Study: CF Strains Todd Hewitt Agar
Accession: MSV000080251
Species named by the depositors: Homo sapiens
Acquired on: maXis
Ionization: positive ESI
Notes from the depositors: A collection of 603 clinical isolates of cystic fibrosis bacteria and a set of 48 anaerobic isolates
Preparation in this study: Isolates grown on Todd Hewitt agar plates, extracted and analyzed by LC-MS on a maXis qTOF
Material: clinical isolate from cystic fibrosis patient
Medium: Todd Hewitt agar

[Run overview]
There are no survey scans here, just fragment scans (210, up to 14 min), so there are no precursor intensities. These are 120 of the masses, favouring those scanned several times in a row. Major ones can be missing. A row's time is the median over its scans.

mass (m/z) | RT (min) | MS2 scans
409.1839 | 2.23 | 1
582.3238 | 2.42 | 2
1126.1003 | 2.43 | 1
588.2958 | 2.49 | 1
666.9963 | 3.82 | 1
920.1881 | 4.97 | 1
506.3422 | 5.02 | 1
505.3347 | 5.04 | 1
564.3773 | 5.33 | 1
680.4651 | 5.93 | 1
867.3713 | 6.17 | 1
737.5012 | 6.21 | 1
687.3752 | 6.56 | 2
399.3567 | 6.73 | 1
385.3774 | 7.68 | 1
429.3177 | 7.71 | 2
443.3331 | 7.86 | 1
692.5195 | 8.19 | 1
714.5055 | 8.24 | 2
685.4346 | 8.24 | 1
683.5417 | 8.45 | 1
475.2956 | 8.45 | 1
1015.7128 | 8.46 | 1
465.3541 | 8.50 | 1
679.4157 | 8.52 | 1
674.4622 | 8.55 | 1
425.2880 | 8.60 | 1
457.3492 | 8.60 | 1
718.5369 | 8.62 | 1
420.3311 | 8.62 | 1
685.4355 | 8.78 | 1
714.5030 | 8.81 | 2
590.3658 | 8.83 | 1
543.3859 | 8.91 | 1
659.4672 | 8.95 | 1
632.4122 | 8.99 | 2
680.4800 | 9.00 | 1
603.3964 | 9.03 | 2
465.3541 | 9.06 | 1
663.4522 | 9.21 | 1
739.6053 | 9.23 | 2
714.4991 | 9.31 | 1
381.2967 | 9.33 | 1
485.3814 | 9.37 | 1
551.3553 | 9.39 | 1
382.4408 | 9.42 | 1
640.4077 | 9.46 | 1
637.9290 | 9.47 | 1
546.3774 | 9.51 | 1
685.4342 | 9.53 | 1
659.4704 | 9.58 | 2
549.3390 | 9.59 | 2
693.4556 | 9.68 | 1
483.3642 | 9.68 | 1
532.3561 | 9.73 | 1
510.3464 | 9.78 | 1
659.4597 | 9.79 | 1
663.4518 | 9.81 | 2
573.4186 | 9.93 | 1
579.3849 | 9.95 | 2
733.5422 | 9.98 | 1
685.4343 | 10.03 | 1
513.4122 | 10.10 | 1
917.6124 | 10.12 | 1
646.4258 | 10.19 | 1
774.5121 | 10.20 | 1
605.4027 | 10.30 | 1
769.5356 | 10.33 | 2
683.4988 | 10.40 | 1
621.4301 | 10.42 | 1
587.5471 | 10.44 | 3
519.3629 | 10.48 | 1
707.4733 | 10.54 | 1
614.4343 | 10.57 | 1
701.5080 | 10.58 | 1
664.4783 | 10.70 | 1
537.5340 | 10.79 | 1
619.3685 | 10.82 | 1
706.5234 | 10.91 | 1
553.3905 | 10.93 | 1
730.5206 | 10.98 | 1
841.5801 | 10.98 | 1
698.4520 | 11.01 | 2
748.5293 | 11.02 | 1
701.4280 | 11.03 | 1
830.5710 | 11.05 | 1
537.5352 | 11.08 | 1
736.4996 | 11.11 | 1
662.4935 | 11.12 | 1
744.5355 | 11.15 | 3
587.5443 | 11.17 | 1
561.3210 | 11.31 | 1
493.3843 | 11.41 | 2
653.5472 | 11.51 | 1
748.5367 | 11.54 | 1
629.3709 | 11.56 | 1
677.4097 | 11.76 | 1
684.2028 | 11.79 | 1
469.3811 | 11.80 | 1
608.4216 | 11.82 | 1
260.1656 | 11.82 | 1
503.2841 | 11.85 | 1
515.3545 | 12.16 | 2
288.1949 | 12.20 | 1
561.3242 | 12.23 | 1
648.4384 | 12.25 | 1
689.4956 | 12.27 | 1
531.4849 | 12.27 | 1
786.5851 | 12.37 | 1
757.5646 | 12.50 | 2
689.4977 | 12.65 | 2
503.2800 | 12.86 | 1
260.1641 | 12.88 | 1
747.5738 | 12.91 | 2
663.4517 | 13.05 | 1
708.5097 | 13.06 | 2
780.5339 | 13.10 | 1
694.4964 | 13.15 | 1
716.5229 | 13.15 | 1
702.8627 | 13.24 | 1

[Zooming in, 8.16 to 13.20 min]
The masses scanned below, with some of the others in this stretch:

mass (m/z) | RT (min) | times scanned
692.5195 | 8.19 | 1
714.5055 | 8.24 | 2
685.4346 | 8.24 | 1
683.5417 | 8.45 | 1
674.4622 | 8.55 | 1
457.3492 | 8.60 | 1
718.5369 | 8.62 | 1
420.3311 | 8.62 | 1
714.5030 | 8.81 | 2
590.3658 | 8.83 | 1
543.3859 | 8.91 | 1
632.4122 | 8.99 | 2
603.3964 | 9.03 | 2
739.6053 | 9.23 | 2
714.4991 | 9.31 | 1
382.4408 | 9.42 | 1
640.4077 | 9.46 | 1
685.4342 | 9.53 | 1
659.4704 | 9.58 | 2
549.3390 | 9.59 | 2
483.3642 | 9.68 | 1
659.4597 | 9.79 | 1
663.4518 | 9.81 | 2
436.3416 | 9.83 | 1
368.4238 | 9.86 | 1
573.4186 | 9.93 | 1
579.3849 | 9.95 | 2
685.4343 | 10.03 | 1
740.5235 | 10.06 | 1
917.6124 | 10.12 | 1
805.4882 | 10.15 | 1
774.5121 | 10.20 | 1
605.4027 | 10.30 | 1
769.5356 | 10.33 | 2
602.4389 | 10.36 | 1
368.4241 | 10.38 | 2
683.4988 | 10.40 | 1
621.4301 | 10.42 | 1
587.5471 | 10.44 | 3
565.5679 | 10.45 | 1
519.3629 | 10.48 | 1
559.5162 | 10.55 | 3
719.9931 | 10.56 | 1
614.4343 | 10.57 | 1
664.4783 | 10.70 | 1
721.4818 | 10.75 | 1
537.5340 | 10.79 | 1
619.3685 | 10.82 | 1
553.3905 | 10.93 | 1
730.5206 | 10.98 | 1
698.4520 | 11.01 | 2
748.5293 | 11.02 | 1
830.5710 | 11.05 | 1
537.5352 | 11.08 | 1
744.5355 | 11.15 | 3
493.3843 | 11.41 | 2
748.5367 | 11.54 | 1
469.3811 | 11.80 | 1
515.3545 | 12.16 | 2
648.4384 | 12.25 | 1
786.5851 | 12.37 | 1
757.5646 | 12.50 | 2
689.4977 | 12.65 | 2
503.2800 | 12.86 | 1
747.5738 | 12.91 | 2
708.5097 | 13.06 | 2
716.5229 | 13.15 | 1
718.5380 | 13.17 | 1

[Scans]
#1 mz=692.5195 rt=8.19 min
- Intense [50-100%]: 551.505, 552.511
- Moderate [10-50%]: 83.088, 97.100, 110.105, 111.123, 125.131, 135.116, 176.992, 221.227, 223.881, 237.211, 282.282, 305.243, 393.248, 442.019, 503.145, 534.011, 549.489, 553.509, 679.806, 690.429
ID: Level 3: PE 32:0 | C37H74NO8P | [M+H]+. Sum composition; the individual chains are not resolved.
Fragment ions: 97.100 = C7H13+; 125.131 = C9H17+; 135.116 = C10H15+; 221.227 = C16H29+; 549.489 = C35H65O4+; 551.505 = C35H67O4+

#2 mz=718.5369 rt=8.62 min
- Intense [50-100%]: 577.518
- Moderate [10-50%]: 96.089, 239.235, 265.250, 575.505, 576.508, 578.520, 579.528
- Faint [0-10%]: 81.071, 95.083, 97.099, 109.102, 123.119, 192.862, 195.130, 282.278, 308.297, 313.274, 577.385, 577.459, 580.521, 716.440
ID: Fragments are those of a phosphatidylethanolamine. Mass fits PE 34:1, C39H76NO8P, as [M+H]+. Sum composition; the individual chains are not resolved.
Fragment ions: 81.071 = C6H9+; 239.235 = C16H31O+; 265.250 = C18H33O+; 282.278 = C18H36NO+; 313.274 = C19H37O3+; 575.505 = C37H67O4+; 576.508 = C33H71NO4P+; 577.385 = C30H58O8P+; 577.459 = C32H66O6P+; 577.518 = C37H69O4+

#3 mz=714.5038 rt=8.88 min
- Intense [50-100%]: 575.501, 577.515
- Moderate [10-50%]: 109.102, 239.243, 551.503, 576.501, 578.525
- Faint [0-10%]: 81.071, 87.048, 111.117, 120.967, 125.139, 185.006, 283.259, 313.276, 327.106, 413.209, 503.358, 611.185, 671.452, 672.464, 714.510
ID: [M+Na]+ of PE 32:0, C37H74NO8P. Another ion of the same compound would help confirm this. Confidence 0.91.
Fragment ions: 81.071 = C6H9+; 109.102 = C8H13+; 111.117 = C8H15+; 120.967 = C2H2O4P+; 575.501 = C35H68NaO4+; 576.501 = C36H66NO4+; 577.515 = C35H70NaO4+; 578.525 = C33H73NO4P+; 714.510 = C37H74NNaO8P+ (precursor)

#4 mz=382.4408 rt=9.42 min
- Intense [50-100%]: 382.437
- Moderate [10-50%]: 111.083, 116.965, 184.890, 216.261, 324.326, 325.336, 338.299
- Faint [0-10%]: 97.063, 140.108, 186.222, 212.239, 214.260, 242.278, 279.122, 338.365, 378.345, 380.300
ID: Ion formula probably C26H56N+. A better scan would help confirm this.

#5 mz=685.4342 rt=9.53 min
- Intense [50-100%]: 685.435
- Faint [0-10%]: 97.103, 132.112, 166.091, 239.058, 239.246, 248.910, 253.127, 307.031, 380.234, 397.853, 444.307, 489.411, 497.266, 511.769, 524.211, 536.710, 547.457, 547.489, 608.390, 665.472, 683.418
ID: The ion is C42H63NaO4P+. Another ion of the same compound would help confirm this.

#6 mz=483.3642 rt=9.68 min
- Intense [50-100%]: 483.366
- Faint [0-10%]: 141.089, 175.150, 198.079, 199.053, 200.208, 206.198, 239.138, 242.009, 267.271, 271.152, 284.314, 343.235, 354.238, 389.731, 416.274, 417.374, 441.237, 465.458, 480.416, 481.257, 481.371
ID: Ion formula probably C26H52NaO6+. Another ion of the same compound would help confirm this.

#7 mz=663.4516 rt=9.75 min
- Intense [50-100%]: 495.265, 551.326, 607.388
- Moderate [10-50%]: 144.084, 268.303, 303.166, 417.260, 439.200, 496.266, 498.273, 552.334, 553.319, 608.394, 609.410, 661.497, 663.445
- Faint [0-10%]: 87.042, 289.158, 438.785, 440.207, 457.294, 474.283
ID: [M+H]+ of C42H63O4P; a weak lead is Tris(2,4-di-tert-butylphenyl)phosphate, CC(C)(C)c1ccc(OP(=O)(Oc2ccc(C(C)(C)C)cc2C(C)(C)C)Oc2ccc(C(C)(C)C)cc2C(C)(C)C)c(C(C)(C)C)c1 or something close to it. Confidence 0.57.
Fragment ions: 439.200 = C26H32O4P+; 495.265 = C30H40O4P+; 551.326 = C34H48O4P+; 607.388 = C38H56O4P+ (C4H8 lost); 663.445 = C42H64O4P+ (precursor)
Chance of each structure for C42H63O4P [M+H]+: 0.43 Tris(2,4-di-tert-butylphenyl)phosphate, CC(C)(C)c1ccc(OP(=O)(Oc2ccc(C(C)(C)C)cc2C(C)(C)C)Oc2ccc(C(C)(C)C)cc2C(C)(C)C)c(C(C)(C)C)c1; 0.05 tris(2,6-ditert-butylphenyl) phosphate, CC(C)(C)c1cccc(C(C)(C)C)c1OP(=O)(Oc1c(C(C)(C)C)cccc1C(C)(C)C)Oc1c(C(C)(C)C)cccc1C(C)(C)C; 0.52 none of these

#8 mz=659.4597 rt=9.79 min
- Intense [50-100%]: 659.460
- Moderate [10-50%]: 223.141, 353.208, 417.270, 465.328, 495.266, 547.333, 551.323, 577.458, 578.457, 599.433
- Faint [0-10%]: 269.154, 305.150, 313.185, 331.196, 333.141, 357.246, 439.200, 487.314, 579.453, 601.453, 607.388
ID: Likely formula C36H64N2O7 ([M+Na]+, ion C36H64N2NaO7+). A better scan would help confirm this. Confidence 0.83.
Fragment ions: 223.141 = C10H20N2NaO2+; 269.154 = C18H21O2+; 487.314 = C26H44N2NaO5+; 547.333 = C28H48N2NaO7+; 577.458 = C34H61N2O5+ (C2H3NaO2 lost); 599.433 = C34H60N2NaO5+ (C2H4O2 lost); 659.460 = C36H64N2NaO7+ (precursor)

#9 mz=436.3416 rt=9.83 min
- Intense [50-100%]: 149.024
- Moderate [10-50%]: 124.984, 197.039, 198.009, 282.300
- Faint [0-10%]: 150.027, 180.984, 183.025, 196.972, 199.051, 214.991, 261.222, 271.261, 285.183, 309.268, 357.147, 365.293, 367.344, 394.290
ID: The ion is C26H46NO4+. A better scan would help confirm this.

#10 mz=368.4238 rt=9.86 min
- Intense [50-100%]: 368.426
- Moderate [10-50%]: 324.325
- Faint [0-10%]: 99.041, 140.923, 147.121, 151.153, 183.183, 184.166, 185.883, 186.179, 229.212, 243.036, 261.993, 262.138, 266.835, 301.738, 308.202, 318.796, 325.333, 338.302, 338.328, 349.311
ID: Ion formula probably C25H54N+. A better scan would help confirm this.

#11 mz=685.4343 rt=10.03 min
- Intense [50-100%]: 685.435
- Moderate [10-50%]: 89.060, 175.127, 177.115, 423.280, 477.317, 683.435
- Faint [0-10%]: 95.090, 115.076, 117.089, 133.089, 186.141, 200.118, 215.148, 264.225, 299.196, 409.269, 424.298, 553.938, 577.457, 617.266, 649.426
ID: Ion formula probably C42H63NaO4P+. Another ion of the same compound would help confirm this.

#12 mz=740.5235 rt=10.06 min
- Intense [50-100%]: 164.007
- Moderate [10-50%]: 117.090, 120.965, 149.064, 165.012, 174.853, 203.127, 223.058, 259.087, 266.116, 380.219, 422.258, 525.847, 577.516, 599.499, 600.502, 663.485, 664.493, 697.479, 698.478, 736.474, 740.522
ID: Ion formula probably C41H75NO8P+. Confidence 0.57.
Fragment ions: 117.090 = C6H13O2+; 203.127 = C10H19O4+; 223.058 = C11H11O5+; 577.516 = C37H69O4+; 599.499 = C39H67O4+; 664.493 = C35H71NO8P+ (C6H4 lost); 697.479 = C39H70O8P+ (C2H5N lost); 698.478 = C38H69NO8P+ (C3H6 lost); 740.522 = C41H75NO8P+ (precursor)

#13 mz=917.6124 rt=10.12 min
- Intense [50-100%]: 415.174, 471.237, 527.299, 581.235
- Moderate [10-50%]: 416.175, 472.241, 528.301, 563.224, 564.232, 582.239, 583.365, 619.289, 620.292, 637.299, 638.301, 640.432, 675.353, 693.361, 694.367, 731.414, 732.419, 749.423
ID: [M+H]+ of C56H84O10; best candidate, uncertain: CC(C)(C)c1cc(CCC(=O)OCC(CO)(COC(=O)CCc2cc(C(C)(C)C)c(O)c(C(C)(C)C)c2)COC(=O)CCc2cc(C(C)(C)C)c(O)c(C(C)(C)C)c2)cc(C(C)(C)C)c1O. A better scan would help confirm this. Confidence 0.67.
Fragment ions: 415.174 = C23H27O7+; 471.237 = C27H35O7+; 527.299 = C31H43O7+; 563.224 = C32H35O9+; 581.235 = C32H37O10+; 583.365 = C35H51O7+; 619.289 = C36H43O9+; 637.299 = C36H45O10+; 675.353 = C40H51O9+; 693.361 = C40H53O10+; 731.414 = C44H59O9+; 749.423 = C44H61O10+
Chance of each structure for C56H84O10 [M+H]+: 0.67 CC(C)(C)c1cc(CCC(=O)OCC(CO)(COC(=O)CCc2cc(C(C)(C)C)c(O)c(C(C)(C)C)c2)COC(=O)CCc2cc(C(C)(C)C)c(O)c(C(C)(C)C)c2)cc(C(C)(C)C)c1O; 0.33 none of these

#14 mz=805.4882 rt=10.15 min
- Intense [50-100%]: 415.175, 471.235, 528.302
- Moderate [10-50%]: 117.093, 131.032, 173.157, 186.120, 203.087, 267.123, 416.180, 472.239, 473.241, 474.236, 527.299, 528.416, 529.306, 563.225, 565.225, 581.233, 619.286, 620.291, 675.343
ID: Formula: undetermined. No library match.

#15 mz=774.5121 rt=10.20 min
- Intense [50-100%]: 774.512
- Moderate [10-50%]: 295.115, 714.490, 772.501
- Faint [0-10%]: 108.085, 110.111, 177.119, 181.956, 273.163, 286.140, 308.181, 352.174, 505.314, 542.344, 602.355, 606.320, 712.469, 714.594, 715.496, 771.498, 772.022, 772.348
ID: Precursor loses C2H4O2 to 714.490. Formula: undetermined. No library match.

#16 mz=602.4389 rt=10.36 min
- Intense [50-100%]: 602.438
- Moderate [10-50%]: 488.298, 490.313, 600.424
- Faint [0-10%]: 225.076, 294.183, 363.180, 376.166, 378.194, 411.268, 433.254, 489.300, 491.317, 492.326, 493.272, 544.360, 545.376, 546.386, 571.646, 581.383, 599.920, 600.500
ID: Ion formula probably C34H61NNaO6+. A better scan would help confirm this.

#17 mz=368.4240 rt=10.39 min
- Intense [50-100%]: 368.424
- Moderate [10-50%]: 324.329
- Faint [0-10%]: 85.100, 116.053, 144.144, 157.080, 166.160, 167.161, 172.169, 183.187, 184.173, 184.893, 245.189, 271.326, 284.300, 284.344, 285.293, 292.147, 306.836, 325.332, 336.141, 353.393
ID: Ion formula probably C25H54N+. A better scan would help confirm this.

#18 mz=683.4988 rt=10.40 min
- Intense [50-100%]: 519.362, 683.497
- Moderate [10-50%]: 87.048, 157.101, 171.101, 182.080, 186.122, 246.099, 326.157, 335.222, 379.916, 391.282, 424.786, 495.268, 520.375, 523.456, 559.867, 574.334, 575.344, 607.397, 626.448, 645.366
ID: Ion formula probably C39H72O7P+. Another ion of the same compound would help confirm this. Much of the strong signal is not assigned to this ion.

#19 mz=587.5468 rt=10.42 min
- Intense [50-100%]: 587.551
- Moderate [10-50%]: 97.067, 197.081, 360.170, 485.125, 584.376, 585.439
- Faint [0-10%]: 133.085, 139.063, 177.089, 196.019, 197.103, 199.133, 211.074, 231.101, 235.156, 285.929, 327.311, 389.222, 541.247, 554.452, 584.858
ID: Ion formula probably C36H72N2NaO2+. Another ion of the same compound would help confirm this.

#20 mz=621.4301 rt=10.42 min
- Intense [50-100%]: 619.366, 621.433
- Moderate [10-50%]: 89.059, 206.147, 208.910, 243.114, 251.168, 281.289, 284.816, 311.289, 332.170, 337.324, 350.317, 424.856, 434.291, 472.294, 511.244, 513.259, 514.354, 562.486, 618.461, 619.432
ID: Low-mass fragments fit 89.059 C4H9O2+. Formula: undetermined. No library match.

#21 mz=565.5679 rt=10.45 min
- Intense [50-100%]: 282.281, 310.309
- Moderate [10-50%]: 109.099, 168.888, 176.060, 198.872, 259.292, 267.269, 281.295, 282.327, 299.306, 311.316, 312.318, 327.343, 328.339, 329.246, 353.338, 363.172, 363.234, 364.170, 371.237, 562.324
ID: The ion is C36H73N2O2+. A better scan would help confirm this. Much of the strong signal is not assigned to this ion.

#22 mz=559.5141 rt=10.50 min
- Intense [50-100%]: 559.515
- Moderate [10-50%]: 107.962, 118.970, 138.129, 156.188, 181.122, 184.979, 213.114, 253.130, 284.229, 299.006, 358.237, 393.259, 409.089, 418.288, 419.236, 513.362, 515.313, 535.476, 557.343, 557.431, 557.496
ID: Ion formula probably C34H68N2NaO2+. Another ion of the same compound would help confirm this.

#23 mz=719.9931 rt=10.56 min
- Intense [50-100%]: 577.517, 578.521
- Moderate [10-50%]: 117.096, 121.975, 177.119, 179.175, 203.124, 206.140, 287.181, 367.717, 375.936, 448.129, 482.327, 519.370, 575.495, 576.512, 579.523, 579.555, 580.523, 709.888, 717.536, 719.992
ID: Formula: undetermined. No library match.

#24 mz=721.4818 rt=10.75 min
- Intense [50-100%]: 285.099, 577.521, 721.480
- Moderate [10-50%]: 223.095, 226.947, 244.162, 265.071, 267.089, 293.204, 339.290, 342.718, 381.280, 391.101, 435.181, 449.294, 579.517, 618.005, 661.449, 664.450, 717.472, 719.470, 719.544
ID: Ion formula probably C39H71NaO8P+. Another ion of the same compound would help confirm this.

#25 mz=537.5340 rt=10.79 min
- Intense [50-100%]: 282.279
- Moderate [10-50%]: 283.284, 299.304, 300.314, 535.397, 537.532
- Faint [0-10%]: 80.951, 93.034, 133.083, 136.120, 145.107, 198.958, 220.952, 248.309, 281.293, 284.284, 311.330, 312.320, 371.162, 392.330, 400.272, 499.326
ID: Ion formula probably C34H69N2O2+. Confidence 0.54.
Fragment ions: 93.034 = C6H5O+; 281.293 = C18H37N2+; 282.279 = C18H36NO+; 299.304 = C18H39N2O+; 311.330 = C21H43O+; 537.532 = C34H69N2O2+ (precursor)
Chance of each structure for C34H68N2O2 [M+H]+: 0.20 N-[2-(hexadecanoylamino)ethyl]hexadecanamide, CCCCCCCCCCCCCCCC(=O)NCCNC(=O)CCCCCCCCCCCCCCC; 0.04 2-hexyl-N-[2-(2-hexyldecanoylamino)ethyl]decanamide, CCCCCCCCC(CCCCCC)C(=O)NCCNC(=O)C(CCCCCC)CCCCCCCC; 0.76 none of these

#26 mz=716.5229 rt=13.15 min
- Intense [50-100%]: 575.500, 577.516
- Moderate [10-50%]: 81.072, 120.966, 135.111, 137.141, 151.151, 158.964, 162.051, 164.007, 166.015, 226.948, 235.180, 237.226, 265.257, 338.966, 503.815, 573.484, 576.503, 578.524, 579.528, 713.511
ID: Fragments are those of a phosphatidylethanolamine. Mass fits PE 34:2, C39H74NO8P, as [M+H]+.
Fragment ions: 573.484 = C37H65O4+; 575.500 = C37H67O4+; 577.516 = C37H69O4+

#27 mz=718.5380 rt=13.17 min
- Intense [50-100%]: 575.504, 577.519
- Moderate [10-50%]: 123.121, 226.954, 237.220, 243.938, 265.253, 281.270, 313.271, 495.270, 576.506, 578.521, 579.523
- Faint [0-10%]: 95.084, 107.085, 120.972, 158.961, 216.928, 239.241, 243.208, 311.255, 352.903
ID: Level 3: PE 34:1 | C39H76NO8P | [M+H]+.
Fragment ions: 95.084 = C7H11+; 107.085 = C8H11+; 237.220 = C16H29O+; 265.253 = C18H33O+; 311.255 = C19H35O3+; 313.271 = C19H37O3+; 575.504 = C37H67O4+; 576.506 = C33H71NO4P+; 577.519 = C37H69O4+

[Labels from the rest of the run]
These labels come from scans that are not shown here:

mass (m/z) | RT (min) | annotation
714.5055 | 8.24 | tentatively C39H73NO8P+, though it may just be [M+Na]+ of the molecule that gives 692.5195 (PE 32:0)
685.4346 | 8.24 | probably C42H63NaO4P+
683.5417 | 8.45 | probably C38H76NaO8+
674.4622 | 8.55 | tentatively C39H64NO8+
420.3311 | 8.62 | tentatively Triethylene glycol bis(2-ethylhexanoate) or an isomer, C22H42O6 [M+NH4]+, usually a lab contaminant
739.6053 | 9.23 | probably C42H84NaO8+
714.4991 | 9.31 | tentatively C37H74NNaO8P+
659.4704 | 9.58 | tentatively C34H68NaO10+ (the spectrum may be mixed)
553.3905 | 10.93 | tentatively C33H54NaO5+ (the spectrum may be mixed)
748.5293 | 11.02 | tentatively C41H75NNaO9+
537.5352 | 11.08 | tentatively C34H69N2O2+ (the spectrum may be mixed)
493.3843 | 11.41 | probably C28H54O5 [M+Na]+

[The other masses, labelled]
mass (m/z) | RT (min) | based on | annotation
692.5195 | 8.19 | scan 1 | PE 32:0, C37H74NO8P [M+H]+
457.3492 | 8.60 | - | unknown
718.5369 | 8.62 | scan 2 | PE 34:1, C39H76NO8P [M+H]+
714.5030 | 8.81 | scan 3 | likely PE 32:0, C37H74NO8P [M+Na]+
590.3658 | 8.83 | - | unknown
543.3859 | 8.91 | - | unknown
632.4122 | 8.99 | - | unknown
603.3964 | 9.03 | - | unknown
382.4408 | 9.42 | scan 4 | tentatively C26H56N+
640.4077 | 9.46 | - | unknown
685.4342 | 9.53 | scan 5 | probably C42H63NaO4P+
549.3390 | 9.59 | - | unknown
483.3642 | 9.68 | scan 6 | tentatively C26H52NaO6+
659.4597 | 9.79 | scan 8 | probably C36H64N2O7 [M+Na]+
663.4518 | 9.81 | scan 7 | tentatively Tris(2,4-di-tert-butylphenyl)phosphate or an isomer, C42H63O4P [M+H]+, usually a lab contaminant
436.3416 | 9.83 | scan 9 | probably C26H46NO4+
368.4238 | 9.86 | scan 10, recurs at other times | tentatively C25H54N+ (perhaps background, or a peak's tail)
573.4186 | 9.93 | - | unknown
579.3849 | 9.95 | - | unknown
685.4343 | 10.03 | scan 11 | tentatively C42H63NaO4P+
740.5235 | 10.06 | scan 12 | tentatively C41H75NO8P+
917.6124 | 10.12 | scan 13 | tentatively CC(C)(C)c1cc(CCC(=O)OCC(CO)(COC(=O)CCc2cc(C(C)(C)C)c(O)c(C(C)(C)C)c2)COC(=O)CCc2cc(C(C)(C)C)c(O)c(C(C)(C)C)c2)cc(C(C)(C)C)c1O, C56H84O10 [M+H]+, usually a lab contaminant
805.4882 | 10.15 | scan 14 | unknown
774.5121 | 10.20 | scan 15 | unknown
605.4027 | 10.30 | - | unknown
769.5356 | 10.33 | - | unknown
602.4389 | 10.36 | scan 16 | tentatively C34H61NNaO6+
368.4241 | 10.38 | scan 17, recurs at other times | tentatively C25H54N+ (perhaps background, or a peak's tail)
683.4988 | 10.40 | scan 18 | tentatively C39H72O7P+ (the spectrum may be mixed)
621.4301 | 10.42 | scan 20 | unknown
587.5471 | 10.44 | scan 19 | tentatively C36H72N2NaO2+
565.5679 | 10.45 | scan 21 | probably C36H73N2O2+ (the spectrum may be mixed)
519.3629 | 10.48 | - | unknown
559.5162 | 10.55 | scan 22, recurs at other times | tentatively C34H68N2NaO2+ (perhaps background, or a peak's tail)
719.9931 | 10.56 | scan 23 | unknown
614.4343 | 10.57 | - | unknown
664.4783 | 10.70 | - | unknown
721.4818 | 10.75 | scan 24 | tentatively C39H71NaO8P+
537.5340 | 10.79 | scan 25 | tentatively C34H69N2O2+
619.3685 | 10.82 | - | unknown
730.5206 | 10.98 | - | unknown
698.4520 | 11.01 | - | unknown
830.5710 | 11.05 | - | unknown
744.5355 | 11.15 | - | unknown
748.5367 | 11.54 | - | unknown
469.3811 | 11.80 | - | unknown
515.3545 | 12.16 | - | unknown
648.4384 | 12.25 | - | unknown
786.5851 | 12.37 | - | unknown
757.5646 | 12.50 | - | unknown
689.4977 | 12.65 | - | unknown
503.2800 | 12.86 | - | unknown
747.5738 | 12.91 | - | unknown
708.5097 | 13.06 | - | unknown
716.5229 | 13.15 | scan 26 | PE 34:2, C39H74NO8P [M+H]+
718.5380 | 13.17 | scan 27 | PE 34:1, C39H76NO8P [M+H]+